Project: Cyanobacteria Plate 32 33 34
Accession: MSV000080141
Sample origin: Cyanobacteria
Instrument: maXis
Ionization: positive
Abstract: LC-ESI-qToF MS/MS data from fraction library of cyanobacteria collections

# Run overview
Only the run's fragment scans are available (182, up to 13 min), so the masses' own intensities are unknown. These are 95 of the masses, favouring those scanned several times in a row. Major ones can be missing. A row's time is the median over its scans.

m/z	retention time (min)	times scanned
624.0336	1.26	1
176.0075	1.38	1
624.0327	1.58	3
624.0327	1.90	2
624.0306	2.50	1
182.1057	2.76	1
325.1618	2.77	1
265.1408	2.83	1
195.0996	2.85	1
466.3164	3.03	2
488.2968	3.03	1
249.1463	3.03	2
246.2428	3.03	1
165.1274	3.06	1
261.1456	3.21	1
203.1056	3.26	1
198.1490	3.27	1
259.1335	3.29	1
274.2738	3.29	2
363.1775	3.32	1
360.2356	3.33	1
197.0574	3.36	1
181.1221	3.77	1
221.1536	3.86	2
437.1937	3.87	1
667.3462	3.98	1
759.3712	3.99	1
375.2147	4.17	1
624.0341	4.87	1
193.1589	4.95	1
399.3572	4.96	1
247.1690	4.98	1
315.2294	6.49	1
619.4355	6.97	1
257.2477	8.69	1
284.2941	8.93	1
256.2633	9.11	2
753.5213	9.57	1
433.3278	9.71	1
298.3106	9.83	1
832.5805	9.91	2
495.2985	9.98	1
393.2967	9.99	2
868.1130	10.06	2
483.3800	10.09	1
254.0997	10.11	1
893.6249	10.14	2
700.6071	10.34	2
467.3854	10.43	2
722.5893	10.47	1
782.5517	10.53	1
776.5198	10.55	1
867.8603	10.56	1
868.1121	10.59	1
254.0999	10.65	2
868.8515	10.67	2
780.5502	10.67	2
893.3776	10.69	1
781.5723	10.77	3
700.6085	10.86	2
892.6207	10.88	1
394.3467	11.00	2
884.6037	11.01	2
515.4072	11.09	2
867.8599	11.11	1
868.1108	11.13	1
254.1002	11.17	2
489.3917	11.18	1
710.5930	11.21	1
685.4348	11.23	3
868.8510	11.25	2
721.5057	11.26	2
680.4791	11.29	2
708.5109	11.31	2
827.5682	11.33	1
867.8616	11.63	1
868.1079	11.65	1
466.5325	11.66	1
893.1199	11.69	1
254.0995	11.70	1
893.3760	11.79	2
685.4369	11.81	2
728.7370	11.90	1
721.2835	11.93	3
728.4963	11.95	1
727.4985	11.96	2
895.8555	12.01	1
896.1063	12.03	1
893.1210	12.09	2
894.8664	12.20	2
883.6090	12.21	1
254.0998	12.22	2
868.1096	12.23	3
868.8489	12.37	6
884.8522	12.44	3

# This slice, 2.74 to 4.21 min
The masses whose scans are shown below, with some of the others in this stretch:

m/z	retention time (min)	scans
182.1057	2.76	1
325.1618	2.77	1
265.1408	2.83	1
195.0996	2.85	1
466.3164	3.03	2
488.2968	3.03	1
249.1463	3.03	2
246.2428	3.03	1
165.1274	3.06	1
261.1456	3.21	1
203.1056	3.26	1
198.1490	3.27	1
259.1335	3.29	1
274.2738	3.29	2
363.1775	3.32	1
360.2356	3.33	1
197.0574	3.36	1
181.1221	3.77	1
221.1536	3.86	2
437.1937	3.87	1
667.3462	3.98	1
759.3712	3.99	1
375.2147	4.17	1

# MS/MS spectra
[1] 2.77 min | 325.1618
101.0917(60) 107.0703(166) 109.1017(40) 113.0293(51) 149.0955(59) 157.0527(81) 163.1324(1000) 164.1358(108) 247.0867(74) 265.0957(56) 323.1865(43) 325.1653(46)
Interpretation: By mass alone: 163.1324 C8H19O3+, 107.0703 C4H11O3+. Formula candidates: C12H25N2O8+ 0.28. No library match.

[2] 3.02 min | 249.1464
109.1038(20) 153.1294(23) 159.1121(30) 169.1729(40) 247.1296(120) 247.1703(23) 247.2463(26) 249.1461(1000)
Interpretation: Best ion formula, uncertain: C13H22NaO3+. A better scan would help confirm this.

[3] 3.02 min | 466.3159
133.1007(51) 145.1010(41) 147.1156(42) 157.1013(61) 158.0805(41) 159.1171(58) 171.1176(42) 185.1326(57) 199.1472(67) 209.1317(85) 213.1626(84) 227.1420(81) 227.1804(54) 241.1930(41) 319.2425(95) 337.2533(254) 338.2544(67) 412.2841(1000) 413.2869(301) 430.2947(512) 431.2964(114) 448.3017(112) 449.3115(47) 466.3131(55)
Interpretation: C26H43NO6, seen as [M+H]+. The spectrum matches glycocholic acid, CC(CCC(=O)NCC(=O)O)C1CCC2C3C(O)CC4CC(O)CCC4(C)C3CC(O)C12C (MSI level 2). A positional isomer or stereoisomer could give the same spectrum. Class: Lipids and lipid-like molecules / Steroids and steroid derivatives.
Peak formulas, by exact mass:
- 157.1013: C12H13+
- 158.0805: C7H12NO3+ (*C(C)CCC(=O)NCC(=O)O)
- 159.1171: C12H15+
- 171.1176: C13H15+
- 185.1326: C14H17+
- 199.1472: C15H19+
- 209.1317: C16H17+
- 213.1626: C16H21+
- 227.1420: C16H19O+
- 227.1804: C17H23+
- 319.2425: C24H31+
- 337.2533: C24H33O+
- 412.2841: C26H38NO3+ (3 H2O lost)
- 430.2947: C26H40NO4+ (2 H2O lost)
- 466.3131: C26H44NO6+ (precursor)

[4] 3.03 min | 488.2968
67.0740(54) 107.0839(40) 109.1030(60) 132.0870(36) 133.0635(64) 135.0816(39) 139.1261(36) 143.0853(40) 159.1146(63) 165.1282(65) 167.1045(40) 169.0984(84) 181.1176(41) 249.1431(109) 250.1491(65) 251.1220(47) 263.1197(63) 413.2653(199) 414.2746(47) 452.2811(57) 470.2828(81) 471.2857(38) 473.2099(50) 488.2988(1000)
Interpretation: Appears at about the same time as scan 3, and together they fit one molecule, C26H43NO6, as [M+H]+ there and [M+Na]+ here. [M+Na]+ of C26H43NO6; a weak lead is glycocholic acid, CC(CCC(=O)NCC(=O)O)C1CCC2C3C(O)CC4CC(O)CCC4(C)C3CC(O)C12C or something close to it.

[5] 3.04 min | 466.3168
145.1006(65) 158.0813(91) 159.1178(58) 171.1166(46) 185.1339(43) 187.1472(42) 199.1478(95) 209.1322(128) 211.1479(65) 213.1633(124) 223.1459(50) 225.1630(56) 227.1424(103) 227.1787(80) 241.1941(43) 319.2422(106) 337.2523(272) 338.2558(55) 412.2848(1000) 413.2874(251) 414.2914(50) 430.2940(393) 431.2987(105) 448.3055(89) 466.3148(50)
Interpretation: Level 2: glycocholic acid | C26H43NO6 | [M+H]+ | C(CC(C)C1CCC2C3C(O)CC4CC(O)CCC4(C)C3CC(O)C12C)C(=O)NCC(=O)O. (Steroids and steroid derivatives).
Peak formulas, by exact mass:
- 158.0813: C7H12NO3+ (*C(C)CCC(=O)NCC(=O)O)
- 159.1178: C12H15+
- 171.1166: C13H15+
- 187.1472: C14H19+
- 199.1478: C15H19+
- 209.1322: C16H17+
- 211.1479: C16H19+
- 213.1633: C16H21+
- 225.1630: C17H21+
- 227.1424: C16H19O+
- 227.1787: C17H23+
- 241.1941: C18H25+
- 319.2422: C24H31+
- 337.2523: C24H33O+
- 412.2848: C26H38NO3+ (3 H2O lost)
- 430.2940: C26H40NO4+ (2 H2O lost)
- 448.3055: C26H42NO5+ (H2O lost)
- 466.3148: C26H44NO6+ (precursor)

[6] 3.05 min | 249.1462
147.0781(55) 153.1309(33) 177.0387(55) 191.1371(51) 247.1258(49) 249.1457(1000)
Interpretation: Best ion formula, uncertain: C13H22NaO3+.

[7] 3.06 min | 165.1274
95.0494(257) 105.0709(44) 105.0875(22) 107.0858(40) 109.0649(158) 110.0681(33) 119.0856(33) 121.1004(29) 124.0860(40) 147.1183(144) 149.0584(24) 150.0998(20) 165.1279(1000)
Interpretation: Ion formula C11H17O+; adduct and structure open.
Peak formulas, by exact mass:
- 95.0494: C6H7O+ (C5H10 lost)
- 105.0709: C8H9+ (C3H8O lost)
- 107.0858: C8H11+ (C3H6O lost)
- 109.0649: C7H9O+ (C4H8 lost)
- 119.0856: C9H11+ (C2H6O lost)
- 121.1004: C9H13+ (C2H4O lost)
- 165.1279: C11H17O+ (precursor)

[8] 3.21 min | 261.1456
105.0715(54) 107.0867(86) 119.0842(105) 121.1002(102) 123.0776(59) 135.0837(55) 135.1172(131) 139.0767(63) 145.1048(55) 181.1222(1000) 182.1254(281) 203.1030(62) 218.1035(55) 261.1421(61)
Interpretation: By mass alone: 135.1172 C10H15+. Formula candidates: C11H21N2O5+ 0.14. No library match.

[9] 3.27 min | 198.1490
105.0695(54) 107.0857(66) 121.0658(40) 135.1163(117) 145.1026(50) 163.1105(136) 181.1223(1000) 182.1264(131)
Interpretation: Ion formula C11H20NO2+; adduct and structure open.
Peak formulas, by exact mass:
- 105.0695: C8H9+
- 107.0857: C8H11+ (C3H9NO2 lost)
- 121.0658: C8H9O+
- 135.1163: C10H15+ (CH5NO2 lost)
- 163.1105: C11H15O+ (H2O + NH3 lost)
- 181.1223: C11H17O2+ (NH3 lost)

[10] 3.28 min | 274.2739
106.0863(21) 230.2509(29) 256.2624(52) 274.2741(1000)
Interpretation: Ion formula C16H36NO2+; adduct and structure open.
Peak formulas, by exact mass:
- 106.0863: C4H12NO2+
- 256.2624: C16H34NO+ (H2O lost)
- 274.2741: C16H36NO2+ (precursor)

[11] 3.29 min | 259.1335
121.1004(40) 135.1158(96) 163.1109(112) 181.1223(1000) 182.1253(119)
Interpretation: Formula candidates: C16H19O3+ 0.88. Under C16H19O3+: assigned ions: 163.1109 C11H15O+, 135.1158 C10H15+, 121.1004 C9H13+. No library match.

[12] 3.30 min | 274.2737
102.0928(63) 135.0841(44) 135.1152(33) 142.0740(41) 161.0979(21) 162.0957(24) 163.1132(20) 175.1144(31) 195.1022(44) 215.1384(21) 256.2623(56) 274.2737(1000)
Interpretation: Ion formula C16H36NO2+; adduct and structure open.

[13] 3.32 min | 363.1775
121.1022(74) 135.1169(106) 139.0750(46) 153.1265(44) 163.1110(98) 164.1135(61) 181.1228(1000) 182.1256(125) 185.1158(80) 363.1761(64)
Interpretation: Best ion formula, uncertain: C20H27O6+.
Peak formulas, by exact mass:
- 135.1169: C10H15+
- 139.0750: C8H11O2+
- 153.1265: C10H17O+
- 163.1110: C11H15O+
- 181.1228: C11H17O2+
- 363.1761: C20H27O6+ (precursor)

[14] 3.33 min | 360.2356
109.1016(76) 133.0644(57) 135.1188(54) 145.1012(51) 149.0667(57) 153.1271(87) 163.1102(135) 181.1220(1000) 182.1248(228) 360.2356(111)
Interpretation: By mass alone: 145.1012 C11H13+, 109.1016 C8H13+. No confident formula. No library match.

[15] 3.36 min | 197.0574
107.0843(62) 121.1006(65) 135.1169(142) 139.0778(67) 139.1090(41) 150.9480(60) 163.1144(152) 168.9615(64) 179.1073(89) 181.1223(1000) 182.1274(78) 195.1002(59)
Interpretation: No confident formula. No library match.

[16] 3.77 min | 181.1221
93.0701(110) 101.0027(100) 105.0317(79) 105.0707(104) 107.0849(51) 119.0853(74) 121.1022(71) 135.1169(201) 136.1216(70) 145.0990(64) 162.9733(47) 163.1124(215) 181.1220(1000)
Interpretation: Likely formula C11H16O2 ([M+H]+, ion C11H17O2+).
Peak formulas, by exact mass:
- 93.0701: C7H9+ (C4H8O2 lost)
- 105.0707: C8H9+ (C3H8O2 lost)
- 107.0849: C8H11+ (C3H6O2 lost)
- 119.0853: C9H11+ (C2H6O2 lost)
- 135.1169: C10H15+ (CH2O2 lost)
- 163.1124: C11H15O+ (H2O lost)
- 181.1220: C11H17O2+ (precursor)
Chance of each structure for C11H16O2 [M+H]+:
- 18% Dihydroactinidiolide, CC1(C)CCCC2(C)OC(=O)C=C12
- 5% 3,4-dimethyl-1-oxaspiro[4.5]dec-3-en-2-one, CC1=C(C)C2(CCCCC2)OC1=O
- 4% CC1=C(C)C2(C)CC(=O)OC2(C)C1
- 3% 5,6,7a-trimethyl-3,3a,4,7-tetrahydro-1-benzofuran-2-one, CC1=C(C)CC2(C)OC(=O)CC2C1
- 70% something else

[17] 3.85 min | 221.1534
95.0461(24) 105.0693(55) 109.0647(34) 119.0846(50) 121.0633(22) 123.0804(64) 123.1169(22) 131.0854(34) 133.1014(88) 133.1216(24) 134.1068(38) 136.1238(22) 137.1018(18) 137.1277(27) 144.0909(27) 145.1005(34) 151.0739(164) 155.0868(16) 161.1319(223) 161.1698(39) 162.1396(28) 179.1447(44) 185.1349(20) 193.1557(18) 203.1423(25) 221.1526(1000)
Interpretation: Ion formula C14H21O2+; adduct and structure open.
Peak formulas, by exact mass:
- 105.0693: C8H9+
- 109.0647: C7H9O+
- 119.0846: C9H11+
- 123.0804: C8H11O+ (C6H10O lost)
- 123.1169: C9H15+ (C5H6O2 lost)
- 131.0854: C10H11+ (C4H10O2 lost)
- 133.1014: C10H13+ (C4H8O2 lost)
- 133.1216: C7H17O2+ (C7H4 lost)
- 145.1005: C11H13+ (C3H8O2 lost)
- 161.1319: C12H17+ (C2H4O2 lost)
- 162.1396: C12H18+•
- 203.1423: C14H19O+ (H2O lost)
- 221.1526: C14H21O2+ (precursor)

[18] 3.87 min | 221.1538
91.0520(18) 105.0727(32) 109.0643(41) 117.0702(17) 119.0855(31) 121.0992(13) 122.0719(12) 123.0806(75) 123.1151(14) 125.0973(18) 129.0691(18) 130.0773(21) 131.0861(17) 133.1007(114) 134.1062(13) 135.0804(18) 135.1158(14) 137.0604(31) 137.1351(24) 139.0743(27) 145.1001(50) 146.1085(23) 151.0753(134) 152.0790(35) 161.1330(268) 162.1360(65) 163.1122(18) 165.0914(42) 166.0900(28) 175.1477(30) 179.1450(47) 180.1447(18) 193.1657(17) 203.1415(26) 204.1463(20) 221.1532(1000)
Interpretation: Ion formula C14H21O2+; adduct and structure open.
Peak formulas, by exact mass:
- 109.0643: C7H9O+
- 117.0702: C9H9+
- 119.0855: C9H11+
- 123.0806: C8H11O+ (C6H10O lost)
- 131.0861: C10H11+ (C4H10O2 lost)
- 133.1007: C10H13+ (C4H8O2 lost)
- 135.0804: C9H11O+ (C5H10O lost)
- 135.1158: C10H15+ (C4H6O2 lost)
- 137.0604: C8H9O2+ (C6H12 lost)
- 139.0743: C8H11O2+ (C6H10 lost)
- 145.1001: C11H13+ (C3H8O2 lost)
- 151.0753: C9H11O2+ (C5H10 lost)
- 161.1330: C12H17+ (C2H4O2 lost)
- 163.1122: C11H15O+ (C3H6O lost)
- 165.0914: C10H13O2+ (C4H8 lost)
- 175.1477: C13H19+ (CH2O2 lost)
- 221.1532: C14H21O2+ (precursor)

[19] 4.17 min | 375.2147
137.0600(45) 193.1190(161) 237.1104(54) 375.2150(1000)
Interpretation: Ion formula C20H32NaO5+; adduct and structure open.
Peak formulas, by exact mass:
- 137.0600: C8H9O2+
- 193.1190: C10H18NaO2+
- 375.2150: C20H32NaO5+ (precursor)

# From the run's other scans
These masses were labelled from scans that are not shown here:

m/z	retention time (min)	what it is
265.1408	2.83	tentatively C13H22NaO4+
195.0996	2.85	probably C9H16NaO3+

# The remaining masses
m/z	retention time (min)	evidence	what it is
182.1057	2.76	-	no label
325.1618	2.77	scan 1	no label
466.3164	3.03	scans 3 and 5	putatively glycocholic acid, C26H43NO6 [M+H]+
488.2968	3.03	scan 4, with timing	probably [M+Na]+ of the molecule that gives 466.3164 (putatively glycocholic acid)
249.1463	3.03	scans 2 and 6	tentatively C13H22NaO3+
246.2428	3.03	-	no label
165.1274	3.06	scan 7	C11H17O+
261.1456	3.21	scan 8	no label
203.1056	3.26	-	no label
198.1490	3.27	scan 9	C11H20NO2+
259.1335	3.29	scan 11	no label
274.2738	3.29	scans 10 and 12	C16H36NO2+
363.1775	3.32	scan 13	tentatively C20H27O6+
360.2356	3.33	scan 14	no label
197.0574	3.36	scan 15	no label
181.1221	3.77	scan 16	probably C11H16O2 [M+H]+
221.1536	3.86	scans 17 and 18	C14H21O2+
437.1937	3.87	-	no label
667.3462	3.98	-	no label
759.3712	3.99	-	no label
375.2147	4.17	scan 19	C20H32NaO5+

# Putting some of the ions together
- At 3.03 min, 2 masses probably come from one molecule, putatively glycocholic acid (C26H43NO6): 466.3164 [M+H]+ and 488.2968 [M+Na]+.